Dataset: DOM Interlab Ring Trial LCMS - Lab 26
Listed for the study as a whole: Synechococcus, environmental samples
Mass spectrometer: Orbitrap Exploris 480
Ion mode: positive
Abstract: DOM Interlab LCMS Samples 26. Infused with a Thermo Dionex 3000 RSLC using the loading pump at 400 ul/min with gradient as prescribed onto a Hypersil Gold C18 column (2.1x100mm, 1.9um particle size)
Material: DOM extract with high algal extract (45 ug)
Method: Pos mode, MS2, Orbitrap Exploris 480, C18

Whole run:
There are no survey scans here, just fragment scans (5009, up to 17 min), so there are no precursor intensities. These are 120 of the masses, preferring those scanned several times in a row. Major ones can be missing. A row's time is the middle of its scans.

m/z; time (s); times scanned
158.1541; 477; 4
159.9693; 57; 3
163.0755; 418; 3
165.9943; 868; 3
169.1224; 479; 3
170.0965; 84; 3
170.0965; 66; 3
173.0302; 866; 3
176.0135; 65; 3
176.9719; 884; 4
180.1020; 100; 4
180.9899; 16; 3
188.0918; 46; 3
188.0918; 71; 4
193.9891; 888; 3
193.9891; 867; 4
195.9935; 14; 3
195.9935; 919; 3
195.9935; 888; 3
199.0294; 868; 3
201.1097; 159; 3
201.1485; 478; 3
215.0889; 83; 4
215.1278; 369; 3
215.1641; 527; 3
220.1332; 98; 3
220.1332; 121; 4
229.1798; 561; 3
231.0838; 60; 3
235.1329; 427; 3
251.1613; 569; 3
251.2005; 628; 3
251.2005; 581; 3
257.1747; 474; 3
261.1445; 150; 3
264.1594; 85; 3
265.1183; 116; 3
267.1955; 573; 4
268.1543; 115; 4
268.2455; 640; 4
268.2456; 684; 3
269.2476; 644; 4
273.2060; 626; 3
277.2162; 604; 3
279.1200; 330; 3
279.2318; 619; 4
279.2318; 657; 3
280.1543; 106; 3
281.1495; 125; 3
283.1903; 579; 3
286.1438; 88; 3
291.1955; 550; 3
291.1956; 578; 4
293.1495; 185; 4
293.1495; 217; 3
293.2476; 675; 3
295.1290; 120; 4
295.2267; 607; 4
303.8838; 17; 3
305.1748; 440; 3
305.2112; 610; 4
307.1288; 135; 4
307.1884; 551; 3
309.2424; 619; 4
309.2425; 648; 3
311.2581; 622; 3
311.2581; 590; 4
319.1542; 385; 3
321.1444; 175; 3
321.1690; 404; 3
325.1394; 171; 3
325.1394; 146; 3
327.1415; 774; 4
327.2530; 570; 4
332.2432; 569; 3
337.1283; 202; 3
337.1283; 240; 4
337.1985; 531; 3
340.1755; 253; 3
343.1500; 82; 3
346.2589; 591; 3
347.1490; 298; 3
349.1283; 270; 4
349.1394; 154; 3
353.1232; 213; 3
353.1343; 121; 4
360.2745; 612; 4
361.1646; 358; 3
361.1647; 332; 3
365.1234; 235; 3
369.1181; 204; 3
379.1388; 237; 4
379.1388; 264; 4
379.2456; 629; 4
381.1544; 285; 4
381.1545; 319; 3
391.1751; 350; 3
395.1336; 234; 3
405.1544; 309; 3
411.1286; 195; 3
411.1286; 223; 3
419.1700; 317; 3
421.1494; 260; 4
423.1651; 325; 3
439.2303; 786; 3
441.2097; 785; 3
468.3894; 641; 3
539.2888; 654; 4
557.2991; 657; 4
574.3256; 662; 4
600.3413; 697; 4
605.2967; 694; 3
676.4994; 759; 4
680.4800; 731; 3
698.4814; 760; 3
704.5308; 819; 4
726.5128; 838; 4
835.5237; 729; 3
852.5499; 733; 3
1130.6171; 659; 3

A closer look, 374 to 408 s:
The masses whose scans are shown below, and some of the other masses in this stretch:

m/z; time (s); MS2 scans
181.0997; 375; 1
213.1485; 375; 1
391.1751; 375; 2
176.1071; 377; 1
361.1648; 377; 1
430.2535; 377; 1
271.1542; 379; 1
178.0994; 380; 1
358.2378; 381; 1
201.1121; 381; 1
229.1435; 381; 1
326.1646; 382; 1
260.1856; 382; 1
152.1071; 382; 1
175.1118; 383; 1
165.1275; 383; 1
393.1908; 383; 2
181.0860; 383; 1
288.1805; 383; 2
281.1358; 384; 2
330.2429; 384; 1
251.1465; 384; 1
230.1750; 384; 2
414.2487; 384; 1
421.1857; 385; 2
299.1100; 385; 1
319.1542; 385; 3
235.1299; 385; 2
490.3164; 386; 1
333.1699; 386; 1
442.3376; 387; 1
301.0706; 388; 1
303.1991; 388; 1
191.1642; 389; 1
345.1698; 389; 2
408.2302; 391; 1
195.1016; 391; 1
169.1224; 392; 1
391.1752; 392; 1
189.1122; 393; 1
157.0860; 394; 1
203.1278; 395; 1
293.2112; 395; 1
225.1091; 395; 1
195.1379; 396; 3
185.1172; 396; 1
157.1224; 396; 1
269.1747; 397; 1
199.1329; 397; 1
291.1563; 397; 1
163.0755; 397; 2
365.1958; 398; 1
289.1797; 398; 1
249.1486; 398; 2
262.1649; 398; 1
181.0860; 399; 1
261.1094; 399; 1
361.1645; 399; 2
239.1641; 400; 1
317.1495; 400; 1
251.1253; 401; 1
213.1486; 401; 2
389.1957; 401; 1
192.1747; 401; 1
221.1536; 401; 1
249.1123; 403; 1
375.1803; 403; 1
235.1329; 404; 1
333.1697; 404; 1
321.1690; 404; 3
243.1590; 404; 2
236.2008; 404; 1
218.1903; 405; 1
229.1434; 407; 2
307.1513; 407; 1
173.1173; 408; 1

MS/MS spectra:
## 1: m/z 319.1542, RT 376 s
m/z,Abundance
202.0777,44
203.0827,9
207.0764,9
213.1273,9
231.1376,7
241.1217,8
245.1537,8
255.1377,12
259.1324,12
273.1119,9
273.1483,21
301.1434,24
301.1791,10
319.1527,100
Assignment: Composition C18H23O5+; not identified further.
Fragment ions:
319.1527 C18H23O5+ precursor
301.1434 C18H21O4+ (loss of H2O)
273.1483 C17H21O3+ (loss of CH2O2)
273.1119 C16H17O4+ (loss of C2H6O)
259.1324 C16H19O3+ (loss of C2H4O2)
255.1377 C17H19O2+ (loss of CH2O2 + H2O)
245.1537 C16H21O2+ (loss of C2H2O3)
241.1217 C16H17O2+ (loss of C2H6O3)
231.1376 C15H19O2+ (loss of C3H4O3)
213.1273 C15H17O+

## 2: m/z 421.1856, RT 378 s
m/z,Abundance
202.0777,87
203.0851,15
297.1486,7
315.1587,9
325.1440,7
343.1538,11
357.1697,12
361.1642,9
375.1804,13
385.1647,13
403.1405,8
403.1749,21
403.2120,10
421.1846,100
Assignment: Ion C22H29O8+, likely [M+H]+ of C22H28O8; structure open.
Fragment ions:
421.1846 C22H29O8+ precursor
403.1749 C22H27O7+ (loss of H2O)
385.1647 C22H25O6+ (loss of 2 H2O)
375.1804 C21H27O6+ (loss of CH2O2)
361.1642 C20H25O6+ (loss of C2H4O2)
357.1697 C21H25O5+ (loss of CH2O2 + H2O)
343.1538 C20H23O5+ (loss of C2H6O3)
325.1440 C20H21O4+
315.1587 C19H23O4+
297.1486 C19H21O3+

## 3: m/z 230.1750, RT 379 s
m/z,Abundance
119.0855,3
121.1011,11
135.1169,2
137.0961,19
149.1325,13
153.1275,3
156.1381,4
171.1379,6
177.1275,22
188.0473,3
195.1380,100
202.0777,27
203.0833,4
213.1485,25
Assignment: Ion C12H24NO3+, likely [M+NH4]+ of C12H20O3; structure open. Class: Lactones.
Fragment ions:
213.1485 C12H21O3+ (loss of NH3)
195.1380 C12H19O2+ (loss of H2O + NH3)
177.1275 C12H17O+ (loss of 2 H2O + NH3)
171.1379 C10H19O2+ (loss of C2H5NO)
149.1325 C11H17+
137.0961 C9H13O+

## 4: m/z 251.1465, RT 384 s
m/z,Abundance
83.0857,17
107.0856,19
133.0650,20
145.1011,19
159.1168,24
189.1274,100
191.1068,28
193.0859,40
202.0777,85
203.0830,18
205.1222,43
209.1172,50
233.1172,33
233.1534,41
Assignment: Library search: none. Formula: undetermined. Fragments with one fitting formula: 159.1168 C12H15+, 145.1011 C11H13+, 107.0856 C8H11+, 83.0857 C6H11+.

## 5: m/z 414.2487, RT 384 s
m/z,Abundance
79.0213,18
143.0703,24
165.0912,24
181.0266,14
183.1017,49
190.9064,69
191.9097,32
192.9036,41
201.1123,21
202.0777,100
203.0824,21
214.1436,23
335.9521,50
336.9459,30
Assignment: Ion C21H36NO7+, likely [M+H]+ of C21H35NO7; structure open.
Fragment ions:
214.1436 C11H20NO3+
201.1123 C10H17O4+
183.1017 C10H15O3+
165.0912 C10H13O2+
143.0703 C7H11O3+

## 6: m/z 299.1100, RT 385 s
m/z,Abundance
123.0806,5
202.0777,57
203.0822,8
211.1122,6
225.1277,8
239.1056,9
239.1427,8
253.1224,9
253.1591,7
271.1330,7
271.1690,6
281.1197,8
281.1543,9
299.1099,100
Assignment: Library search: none. Formula candidates: C18H19O2S+, score 0.58. Top candidate: [M+H]+ of C18H18O2S. If C18H19O2S+: fragments: 253.1224 C17H17O2+, 239.1427 C17H19O+, 225.1277 C16H17O+, 211.1122 C15H15O+.

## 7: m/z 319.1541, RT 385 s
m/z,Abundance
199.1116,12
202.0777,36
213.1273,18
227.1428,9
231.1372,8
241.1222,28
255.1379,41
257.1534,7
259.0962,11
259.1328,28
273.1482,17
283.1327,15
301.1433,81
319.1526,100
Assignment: Composition C18H23O5+; not identified further.
Fragment ions:
319.1526 C18H23O5+ precursor
301.1433 C18H21O4+ (loss of H2O)
283.1327 C18H19O3+ (loss of 2 H2O)
273.1482 C17H21O3+ (loss of CH2O2)
259.1328 C16H19O3+ (loss of C2H4O2)
259.0962 C15H15O4+ (loss of C3H8O)
257.1534 C17H21O2+ (loss of CH2O3)
255.1379 C17H19O2+ (loss of CH2O2 + H2O)
241.1222 C16H17O2+ (loss of C2H6O3)
231.1372 C15H19O2+ (loss of C3H4O3)
227.1428 C16H19O+ (loss of C2H4O4)
213.1273 C15H17O+
199.1116 C14H15O+

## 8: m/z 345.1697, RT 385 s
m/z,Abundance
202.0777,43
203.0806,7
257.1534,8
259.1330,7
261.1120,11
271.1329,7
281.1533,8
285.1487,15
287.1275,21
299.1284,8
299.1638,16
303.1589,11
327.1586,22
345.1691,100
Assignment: Composition C20H25O5+; not identified further.
Fragment ions:
345.1691 C20H25O5+ precursor
327.1586 C20H23O4+ (loss of H2O)
303.1589 C18H23O4+ (loss of C2H2O)
299.1638 C19H23O3+ (loss of CH2O2)
299.1284 C18H19O4+ (loss of C2H6O)
287.1275 C17H19O4+ (loss of C3H6O)
285.1487 C18H21O3+ (loss of C2H4O2)
281.1533 C19H21O2+ (loss of CH2O2 + H2O)
271.1329 C17H19O3+ (loss of C3H6O2)
261.1120 C15H17O4+ (loss of C5H8O)
259.1330 C16H19O3+ (loss of C4H6O2)
257.1534 C17H21O2+ (loss of C3H4O3)

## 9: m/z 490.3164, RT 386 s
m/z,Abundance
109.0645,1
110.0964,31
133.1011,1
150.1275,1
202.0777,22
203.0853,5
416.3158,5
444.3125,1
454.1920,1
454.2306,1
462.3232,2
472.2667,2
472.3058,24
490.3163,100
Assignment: Composition C28H44NO6+; not identified further.
Fragment ions:
490.3163 C28H44NO6+ precursor
472.3058 C28H42NO5+ (loss of H2O)
416.3158 C26H42NO3+ (loss of C2H2O3)
110.0964 C7H12N+

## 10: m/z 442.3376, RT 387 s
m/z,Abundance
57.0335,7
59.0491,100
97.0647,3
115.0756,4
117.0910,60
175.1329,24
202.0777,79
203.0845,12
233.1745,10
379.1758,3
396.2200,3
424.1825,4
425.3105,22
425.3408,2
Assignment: Likely PPG (7), CC(O)COC(C)COC(C)COC(C)COC(C)COC(C)COC(C)CO (C21H44O8, [M+NH4]+).
Fragment ions:
425.3105 C21H45O8+ (loss of NH3)
233.1745 C12H25O4+
175.1329 C9H19O3+
117.0910 C6H13O2+
59.0491 C3H7O+
57.0335 C3H5O+
Possible structures for C21H44O8 [M+NH4]+ (probability):
82% PPG (7), CC(O)COC(C)COC(C)COC(C)COC(C)COC(C)COC(C)CO
3% CC(O)COCC(C)OCC(C)OCC(C)OCC(C)OCC(C)OCC(C)O
15% something else

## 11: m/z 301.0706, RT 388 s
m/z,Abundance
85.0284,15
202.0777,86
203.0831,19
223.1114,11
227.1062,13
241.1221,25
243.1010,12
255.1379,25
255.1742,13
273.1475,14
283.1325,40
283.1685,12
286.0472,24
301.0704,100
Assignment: Ion formula probably C16H13O6+. A better scan would help confirm this.

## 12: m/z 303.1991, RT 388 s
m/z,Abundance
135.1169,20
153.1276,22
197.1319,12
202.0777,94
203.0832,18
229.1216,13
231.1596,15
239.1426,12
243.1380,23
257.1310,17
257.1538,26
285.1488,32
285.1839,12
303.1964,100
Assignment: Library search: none. Formula: undetermined. Fragments with one fitting formula: 153.1276 C10H17O+.

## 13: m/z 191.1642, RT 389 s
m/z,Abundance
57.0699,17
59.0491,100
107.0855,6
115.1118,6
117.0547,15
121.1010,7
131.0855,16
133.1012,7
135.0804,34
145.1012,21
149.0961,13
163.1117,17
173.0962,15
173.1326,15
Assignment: Ion C10H23O3+, likely [M+H]+ of C10H22O3; structure open.

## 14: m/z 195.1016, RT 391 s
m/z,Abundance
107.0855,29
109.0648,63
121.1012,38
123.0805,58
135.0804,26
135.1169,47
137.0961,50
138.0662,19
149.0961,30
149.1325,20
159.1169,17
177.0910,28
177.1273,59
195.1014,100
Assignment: Ion C11H15O3+, likely [M+H]+ of C11H14O3; structure open.
Fragment ions:
195.1014 C11H15O3+ precursor
177.0910 C11H13O2+ (loss of H2O)
149.0961 C10H13O+ (loss of CH2O2)
137.0961 C9H13O+ (loss of C2H2O2)
135.0804 C9H11O+ (loss of C2H4O2)
109.0648 C7H9O+ (loss of C4H6O2)
107.0855 C8H11+ (loss of C3H4O3)

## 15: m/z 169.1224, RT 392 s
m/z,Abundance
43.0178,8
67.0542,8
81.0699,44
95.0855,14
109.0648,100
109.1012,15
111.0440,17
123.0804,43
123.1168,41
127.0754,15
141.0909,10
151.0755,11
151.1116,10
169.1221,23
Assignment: Composition C10H17O2+; not identified further.
Fragment ions:
169.1221 C10H17O2+ precursor
151.1116 C10H15O+ (loss of H2O)
141.0909 C8H13O2+ (loss of C2H4)
127.0754 C7H11O2+ (loss of C3H6)
123.1168 C9H15+ (loss of CH2O2)
111.0440 C6H7O2+ (loss of C4H10)
109.1012 C8H13+ (loss of C2H4O2)
109.0648 C7H9O+ (loss of C3H8O)
95.0855 C7H11+ (loss of C3H6O2)
81.0699 C6H9+ (loss of C4H8O2)
67.0542 C5H7+
43.0178 C2H3O+

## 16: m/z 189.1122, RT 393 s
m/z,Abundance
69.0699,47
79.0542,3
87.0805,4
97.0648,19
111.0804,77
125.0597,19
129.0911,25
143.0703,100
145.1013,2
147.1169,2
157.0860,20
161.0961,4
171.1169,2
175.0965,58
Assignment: Ion C9H17O4+, likely [M+H]+ of C9H16O4; structure open.
Fragment ions:
175.0965 C8H15O4+ (loss of CH2)
157.0860 C8H13O3+ (loss of CH4O)
143.0703 C7H11O3+ (loss of C2H6O)
129.0911 C7H13O2+ (loss of C2H4O2)
125.0597 C7H9O2+
111.0804 C7H11O+ (loss of C2H6O3)
97.0648 C6H9O+ (loss of C3H8O3)
87.0805 C5H11O+
69.0699 C5H9+

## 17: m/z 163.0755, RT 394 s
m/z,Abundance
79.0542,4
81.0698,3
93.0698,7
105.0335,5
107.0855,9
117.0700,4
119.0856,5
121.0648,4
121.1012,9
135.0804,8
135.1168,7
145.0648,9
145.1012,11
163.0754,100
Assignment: Composition C10H11O2+; not identified further.
Fragment ions:
163.0754 C10H11O2+ precursor
145.0648 C10H9O+ (loss of H2O)
135.0804 C9H11O+ (loss of CO)
121.0648 C8H9O+ (loss of C2H2O)
119.0856 C9H11+ (loss of CO2)
117.0700 C9H9+ (loss of CH2O2)
107.0855 C8H11+ (loss of C2O2)
105.0335 C7H5O+ (loss of C3H6O)
93.0698 C7H9+ (loss of C3H2O2)
81.0698 C6H9+ (loss of C4H2O2)
79.0542 C6H7+ (loss of C4H4O2)

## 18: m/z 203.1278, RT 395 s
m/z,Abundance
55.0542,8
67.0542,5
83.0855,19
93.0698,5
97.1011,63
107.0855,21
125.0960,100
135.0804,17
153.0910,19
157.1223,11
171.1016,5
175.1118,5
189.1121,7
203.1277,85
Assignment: [M+H]+ of C10H18O4; a weak lead is COC(=O)CCCCCCCC(=O)O or something close to it.
Fragment ions:
203.1277 C10H19O4+ precursor
189.1121 C9H17O4+ (loss of CH2)
171.1016 C9H15O3+ (loss of CH4O)
157.1223 C9H17O2+ (loss of CH2O2)
153.0910 C9H13O2+
135.0804 C9H11O+
125.0960 C8H13O+ (loss of C2H6O3)
107.0855 C8H11+
97.1011 C7H13+
93.0698 C7H9+
83.0855 C6H11+
67.0542 C5H7+
55.0542 C4H7+
Possible structures for C10H18O4 [M+H]+ (probability):
39% COC(=O)CCCCCCCC(=O)O
9% Sebacic acid, O=C(O)CCCCCCCCC(=O)O
52% something else

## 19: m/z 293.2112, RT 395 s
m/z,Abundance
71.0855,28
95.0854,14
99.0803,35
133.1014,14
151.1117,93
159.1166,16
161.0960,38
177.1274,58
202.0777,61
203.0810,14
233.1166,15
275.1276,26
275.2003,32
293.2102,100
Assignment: Composition C18H29O3+; not identified further.
Fragment ions:
293.2102 C18H29O3+ precursor
275.2003 C18H27O2+ (loss of H2O)
177.1274 C12H17O+
161.0960 C11H13O+
159.1166 C12H15+
151.1117 C10H15O+
133.1014 C10H13+
99.0803 C6H11O+
95.0854 C7H11+
71.0855 C5H11+

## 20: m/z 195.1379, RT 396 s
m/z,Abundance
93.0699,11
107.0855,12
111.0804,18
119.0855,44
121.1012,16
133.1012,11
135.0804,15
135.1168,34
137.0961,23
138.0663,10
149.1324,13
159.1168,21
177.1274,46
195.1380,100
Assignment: Composition C12H19O2+; not identified further.
Fragment ions:
195.1380 C12H19O2+ precursor
177.1274 C12H17O+ (loss of H2O)
159.1168 C12H15+ (loss of 2 H2O)
149.1324 C11H17+ (loss of CH2O2)
137.0961 C9H13O+ (loss of C3H6O)
135.1168 C10H15+ (loss of C2H4O2)
135.0804 C9H11O+ (loss of C3H8O)
133.1012 C10H13+ (loss of C2H6O2)
119.0855 C9H11+ (loss of C3H8O2)
111.0804 C7H11O+ (loss of C5H8O)
107.0855 C8H11+ (loss of C4H8O2)
93.0699 C7H9+

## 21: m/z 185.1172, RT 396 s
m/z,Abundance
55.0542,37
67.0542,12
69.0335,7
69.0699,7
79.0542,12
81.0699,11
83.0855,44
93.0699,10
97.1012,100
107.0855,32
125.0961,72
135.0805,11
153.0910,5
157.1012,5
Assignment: Elutes with scan 18, and the two masses fit one molecule, C10H18O4, as [M+H]+ there and [M+H-H2O]+ here. So this ion is probably C10H17O3+.
Fragment ions:
135.0805 C9H11O+
125.0961 C8H13O+ (loss of C2H4O2)
107.0855 C8H11+ (loss of C2H6O3)
97.1012 C7H13+ (loss of C3H4O3)
93.0699 C7H9+ (loss of C3H8O3)
83.0855 C6H11+
81.0699 C6H9+
79.0542 C6H7+
69.0699 C5H9+
69.0335 C4H5O+
67.0542 C5H7+
55.0542 C4H7+

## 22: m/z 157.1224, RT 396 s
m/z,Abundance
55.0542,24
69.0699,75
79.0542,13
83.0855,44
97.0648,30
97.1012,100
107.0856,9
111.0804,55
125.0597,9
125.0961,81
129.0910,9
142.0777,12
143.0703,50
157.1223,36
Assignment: Composition C9H17O2+; not identified further.
Fragment ions:
157.1223 C9H17O2+ precursor
129.0910 C7H13O2+ (loss of C2H4)
125.0961 C8H13O+ (loss of CH4O)
111.0804 C7H11O+ (loss of C2H6O)
107.0856 C8H11+
97.1012 C7H13+ (loss of C2H4O2)
97.0648 C6H9O+ (loss of C3H8O)
83.0855 C6H11+ (loss of C3H6O2)
79.0542 C6H7+
69.0699 C5H9+ (loss of C4H8O2)
55.0542 C4H7+

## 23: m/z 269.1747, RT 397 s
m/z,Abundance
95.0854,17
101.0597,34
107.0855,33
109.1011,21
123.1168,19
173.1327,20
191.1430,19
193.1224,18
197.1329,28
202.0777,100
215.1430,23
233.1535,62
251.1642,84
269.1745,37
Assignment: Composition C15H25O4+; not identified further.
Fragment ions:
269.1745 C15H25O4+ precursor
251.1642 C15H23O3+ (loss of H2O)
233.1535 C15H21O2+ (loss of 2 H2O)
215.1430 C15H19O+ (loss of 3 H2O)
197.1329 C15H17+
193.1224 C12H17O2+ (loss of C3H8O2)
191.1430 C13H19O+ (loss of C2H6O3)
173.1327 C13H17+
123.1168 C9H15+
109.1011 C8H13+
107.0855 C8H11+
101.0597 C5H9O2+
95.0854 C7H11+

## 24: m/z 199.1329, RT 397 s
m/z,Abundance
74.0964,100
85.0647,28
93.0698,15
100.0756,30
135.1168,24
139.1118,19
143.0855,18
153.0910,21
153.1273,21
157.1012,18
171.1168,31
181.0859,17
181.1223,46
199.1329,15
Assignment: Composition C11H19O3+; not identified further.

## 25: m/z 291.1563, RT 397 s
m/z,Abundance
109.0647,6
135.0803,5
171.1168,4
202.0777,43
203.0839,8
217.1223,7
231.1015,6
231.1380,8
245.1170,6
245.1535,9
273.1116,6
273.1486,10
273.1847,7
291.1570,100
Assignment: Composition C15H24NaO4+; not identified further. Another ion of the same compound would help confirm this.

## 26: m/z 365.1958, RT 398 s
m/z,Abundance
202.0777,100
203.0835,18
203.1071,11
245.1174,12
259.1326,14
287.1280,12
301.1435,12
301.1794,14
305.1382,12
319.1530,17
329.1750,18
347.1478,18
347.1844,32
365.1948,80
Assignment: Likely metal adduct ion.

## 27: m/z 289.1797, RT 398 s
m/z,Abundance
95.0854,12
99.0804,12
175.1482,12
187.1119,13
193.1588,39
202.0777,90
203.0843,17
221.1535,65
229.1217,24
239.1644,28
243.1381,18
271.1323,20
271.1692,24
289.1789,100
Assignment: Composition C18H25O3+; not identified further.
Fragment ions:
289.1789 C18H25O3+ precursor
271.1692 C18H23O2+ (loss of H2O)
243.1381 C16H19O2+ (loss of C2H6O)
239.1644 C14H23O3+ (loss of C4H2)
229.1217 C15H17O2+ (loss of C3H8O)
221.1535 C14H21O2+ (loss of C4H4O)
193.1588 C13H21O+ (loss of C5H4O2)
187.1119 C13H15O+
175.1482 C13H19+
99.0804 C6H11O+
95.0854 C7H11+

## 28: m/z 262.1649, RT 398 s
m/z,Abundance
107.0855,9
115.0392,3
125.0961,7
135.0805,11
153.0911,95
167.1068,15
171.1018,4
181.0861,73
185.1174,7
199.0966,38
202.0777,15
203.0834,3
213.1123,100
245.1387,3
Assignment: Ion C12H24NO5+, likely [M+NH4]+ of C12H20O5; structure open.
Fragment ions:
213.1123 C11H17O4+
199.0966 C10H15O4+
185.1174 C10H17O3+ (loss of C2H7NO2)
181.0861 C10H13O3+
167.1068 C10H15O2+
153.0911 C9H13O2+
135.0805 C9H11O+
125.0961 C8H13O+
107.0855 C8H11+
Possible structures for C12H20O5 [M+NH4]+ (probability):
42% dimethyl 4-oxodecanedioate, COC(=O)CCCCCC(=O)CCC(=O)OC
4% dimethyl 5-oxodecanedioate, COC(=O)CCCCC(=O)CCCC(=O)OC
54% something else

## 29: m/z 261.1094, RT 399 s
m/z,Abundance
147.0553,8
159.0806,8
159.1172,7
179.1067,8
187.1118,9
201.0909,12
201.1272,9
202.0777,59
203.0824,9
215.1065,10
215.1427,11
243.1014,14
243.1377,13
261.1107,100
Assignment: Ion formula probably C13H18NaO4+. Another ion of the same compound would help confirm this.

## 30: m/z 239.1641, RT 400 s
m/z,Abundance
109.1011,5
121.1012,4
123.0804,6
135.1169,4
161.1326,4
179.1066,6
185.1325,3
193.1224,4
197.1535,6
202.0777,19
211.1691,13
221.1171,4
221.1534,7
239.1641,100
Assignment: Composition C14H23O3+; not identified further.
Fragment ions:
239.1641 C14H23O3+ precursor
221.1534 C14H21O2+ (loss of H2O)
211.1691 C13H23O2+ (loss of CO)
197.1535 C12H21O2+ (loss of C2H2O)
193.1224 C12H17O2+ (loss of C2H6O)
185.1325 C14H17+ (loss of 3 H2O)
179.1066 C11H15O2+ (loss of C3H8O)
161.1326 C12H17+ (loss of C2H6O3)
135.1169 C10H15+
109.1011 C8H13+

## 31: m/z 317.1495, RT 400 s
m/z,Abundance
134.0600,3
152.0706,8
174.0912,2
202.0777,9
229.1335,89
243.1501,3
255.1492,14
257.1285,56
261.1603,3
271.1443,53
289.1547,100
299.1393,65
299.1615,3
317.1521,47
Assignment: Ion C17H21N2O4+, likely [M+H]+ of C17H20N2O4; structure open.
Fragment ions:
317.1521 C17H21N2O4+ precursor
299.1393 C17H19N2O3+ (loss of H2O)
289.1547 C16H21N2O3+ (loss of CO)
271.1443 C16H19N2O2+ (loss of CH2O2)
257.1285 C15H17N2O2+ (loss of C2H4O2)
255.1492 C16H19N2O+ (loss of CH2O3)
229.1335 C14H17N2O+ (loss of C3H4O3)
152.0706 C8H10NO2+
Possible structures for C17H20N2O4 [M+H]+ (probability):
11% CCC1=C(C)C(=O)NC1=Cc1[nH]c(C=O)c(CCC(=O)O)c1C (in silico)
5% CCC1=C(C)C(=Cc2[nH]c(C=O)c(CCC(=O)O)c2C)NC1=O (in silico)
84% something else

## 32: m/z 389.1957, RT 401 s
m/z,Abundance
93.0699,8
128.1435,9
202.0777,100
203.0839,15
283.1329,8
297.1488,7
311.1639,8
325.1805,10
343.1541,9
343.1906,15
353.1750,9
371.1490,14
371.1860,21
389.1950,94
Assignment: Composition C22H29O6+; not identified further.
Fragment ions:
389.1950 C22H29O6+ precursor
371.1860 C22H27O5+ (loss of H2O)
353.1750 C22H25O4+ (loss of 2 H2O)
343.1906 C21H27O4+ (loss of CH2O2)
343.1541 C20H23O5+ (loss of C2H6O)
325.1805 C21H25O3+ (loss of CH2O2 + H2O)
311.1639 C20H23O3+ (loss of C2H6O3)
297.1488 C19H21O3+ (loss of C3H8O3)
283.1329 C18H19O3+
93.0699 C7H9+

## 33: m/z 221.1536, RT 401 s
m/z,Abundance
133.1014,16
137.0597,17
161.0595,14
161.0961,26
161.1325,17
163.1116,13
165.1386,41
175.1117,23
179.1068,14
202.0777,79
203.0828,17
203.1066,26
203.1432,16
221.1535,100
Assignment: Composition C14H21O2+; not identified further.
Fragment ions:
221.1535 C14H21O2+ precursor
203.1432 C14H19O+ (loss of H2O)
179.1068 C11H15O2+ (loss of C3H6)
175.1117 C12H15O+ (loss of C2H6O)
163.1116 C11H15O+ (loss of C3H6O)
161.1325 C12H17+ (loss of C2H4O2)
161.0961 C11H13O+ (loss of C3H8O)
137.0597 C8H9O2+ (loss of C6H12)
133.1014 C10H13+ (loss of C4H8O2)

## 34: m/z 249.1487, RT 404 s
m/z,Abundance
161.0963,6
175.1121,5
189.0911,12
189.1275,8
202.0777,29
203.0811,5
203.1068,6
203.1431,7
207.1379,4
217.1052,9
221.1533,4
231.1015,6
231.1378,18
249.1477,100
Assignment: Ion C15H21O3+, likely [M+H]+ of C15H20O3; structure open.
Fragment ions:
249.1477 C15H21O3+ precursor
231.1378 C15H19O2+ (loss of H2O)
221.1533 C14H21O2+ (loss of CO)
207.1379 C13H19O2+ (loss of C2H2O)
203.1431 C14H19O+ (loss of CH2O2)
203.1068 C13H15O2+ (loss of C2H6O)
189.1275 C13H17O+ (loss of C2H4O2)
189.0911 C12H13O2+ (loss of C3H8O)
175.1121 C12H15O+ (loss of C3H6O2)
161.0963 C11H13O+ (loss of C4H8O2)

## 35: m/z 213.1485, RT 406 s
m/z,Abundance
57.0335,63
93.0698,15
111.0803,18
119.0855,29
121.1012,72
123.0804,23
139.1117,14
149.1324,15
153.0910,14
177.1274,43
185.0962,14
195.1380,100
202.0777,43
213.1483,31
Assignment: Composition C12H21O3+; not identified further.
Fragment ions:
213.1483 C12H21O3+ precursor
195.1380 C12H19O2+ (loss of H2O)
177.1274 C12H17O+ (loss of 2 H2O)
153.0910 C9H13O2+ (loss of C3H8O)
149.1324 C11H17+ (loss of CH2O2 + H2O)
139.1117 C9H15O+ (loss of C3H6O2)
119.0855 C9H11+
111.0803 C7H11O+
93.0698 C7H9+
57.0335 C3H5O+

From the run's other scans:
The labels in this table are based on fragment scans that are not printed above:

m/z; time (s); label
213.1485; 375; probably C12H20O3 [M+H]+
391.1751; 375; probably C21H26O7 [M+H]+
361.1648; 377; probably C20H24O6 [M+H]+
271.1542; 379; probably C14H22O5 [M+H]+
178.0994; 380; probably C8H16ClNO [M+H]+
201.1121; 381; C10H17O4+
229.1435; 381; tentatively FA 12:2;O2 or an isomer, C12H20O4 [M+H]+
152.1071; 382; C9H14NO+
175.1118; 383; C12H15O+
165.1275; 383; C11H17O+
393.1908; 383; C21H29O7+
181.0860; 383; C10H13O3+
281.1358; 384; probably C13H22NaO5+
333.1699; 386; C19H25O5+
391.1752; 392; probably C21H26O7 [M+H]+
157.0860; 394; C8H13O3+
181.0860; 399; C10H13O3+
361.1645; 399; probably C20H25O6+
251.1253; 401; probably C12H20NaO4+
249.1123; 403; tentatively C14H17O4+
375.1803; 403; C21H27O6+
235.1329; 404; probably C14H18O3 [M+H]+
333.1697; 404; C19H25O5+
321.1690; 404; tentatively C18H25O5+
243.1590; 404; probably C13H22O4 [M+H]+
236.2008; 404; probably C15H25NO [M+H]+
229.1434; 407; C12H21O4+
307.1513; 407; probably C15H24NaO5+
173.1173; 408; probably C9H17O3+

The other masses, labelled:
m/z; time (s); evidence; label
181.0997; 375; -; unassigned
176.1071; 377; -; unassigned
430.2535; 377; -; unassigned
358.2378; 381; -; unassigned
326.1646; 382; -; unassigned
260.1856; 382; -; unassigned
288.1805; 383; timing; probably [M+NH4]+ of the molecule that gives 271.1542 (C14H22O5)
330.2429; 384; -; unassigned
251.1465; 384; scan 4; unassigned
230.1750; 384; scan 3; probably C12H20O3 [M+NH4]+
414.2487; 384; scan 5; probably C21H35NO7 [M+H]+
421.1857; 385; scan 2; probably C22H28O8 [M+H]+
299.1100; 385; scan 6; unassigned
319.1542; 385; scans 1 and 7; C18H23O5+
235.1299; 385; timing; probably [M+Na]+ of the molecule that gives 230.1750 (C12H20O3)
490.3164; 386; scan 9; C28H44NO6+
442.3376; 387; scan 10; likely PPG (7), C21H44O8 [M+NH4]+, usually a lab contaminant
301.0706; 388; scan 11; tentatively C16H13O6+
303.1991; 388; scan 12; unassigned
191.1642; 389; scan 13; probably C10H22O3 [M+H]+
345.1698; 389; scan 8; C20H25O5+
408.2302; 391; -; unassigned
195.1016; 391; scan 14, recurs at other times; probably C11H14O3 [M+H]+ (perhaps background, or a peak's tail)
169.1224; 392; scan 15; C10H17O2+
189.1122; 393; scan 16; probably C9H16O4 [M+H]+
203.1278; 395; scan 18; tentatively COC(=O)CCCCCCCC(=O)O or an isomer, C10H18O4 [M+H]+
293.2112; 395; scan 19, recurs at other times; C18H29O3+ (perhaps background, or a peak's tail)
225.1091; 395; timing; probably [M+Na]+ of the molecule that gives 203.1278 (tentatively COC(=O)CCCCCCCC(=O)O or an isomer)
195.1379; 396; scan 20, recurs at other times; C12H19O2+ (perhaps background, or a peak's tail)
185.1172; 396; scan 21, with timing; probably [M+H-H2O]+ of the molecule that gives 203.1278 (tentatively COC(=O)CCCCCCCC(=O)O or an isomer)
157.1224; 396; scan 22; C9H17O2+
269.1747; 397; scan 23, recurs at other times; C15H25O4+ (perhaps background, or a peak's tail)
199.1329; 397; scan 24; probably C11H19O3+
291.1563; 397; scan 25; probably C15H24NaO4+
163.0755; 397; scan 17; C10H11O2+
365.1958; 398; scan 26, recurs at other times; probably a metal adduct ion (perhaps background, or a peak's tail)
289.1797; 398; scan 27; C18H25O3+
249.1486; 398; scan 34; probably C15H20O3 [M+H]+
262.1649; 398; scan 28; probably C12H20O5 [M+NH4]+
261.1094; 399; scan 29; tentatively C13H18NaO4+
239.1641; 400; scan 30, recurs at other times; C14H23O3+ (perhaps background, or a peak's tail)
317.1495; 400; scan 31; probably C17H20N2O4 [M+H]+
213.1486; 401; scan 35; C12H21O3+
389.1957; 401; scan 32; C22H29O6+
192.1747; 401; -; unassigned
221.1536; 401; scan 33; C14H21O2+
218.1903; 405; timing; probably [M+H-H2O]+ of the molecule that gives 236.2008 (C15H25NO)

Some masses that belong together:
- At 379 s, 2 masses probably come from one molecule, C14H22O5: 271.1542 [M+H]+ and 288.1805 [M+NH4]+.
- At 384 s, 2 masses probably come from one molecule, C12H20O3: 230.1750 [M+NH4]+ and 235.1299 [M+Na]+.
- At 395 s, 3 masses probably come from one molecule, tentatively COC(=O)CCCCCCCC(=O)O or an isomer (C10H18O4): 203.1278 [M+H]+, 225.1091 [M+Na]+ and 185.1172 [M+H-H2O]+.
- At 404 s, 2 masses probably come from one molecule, C15H25NO: 236.2008 [M+H]+ and 218.1903 [M+H-H2O]+.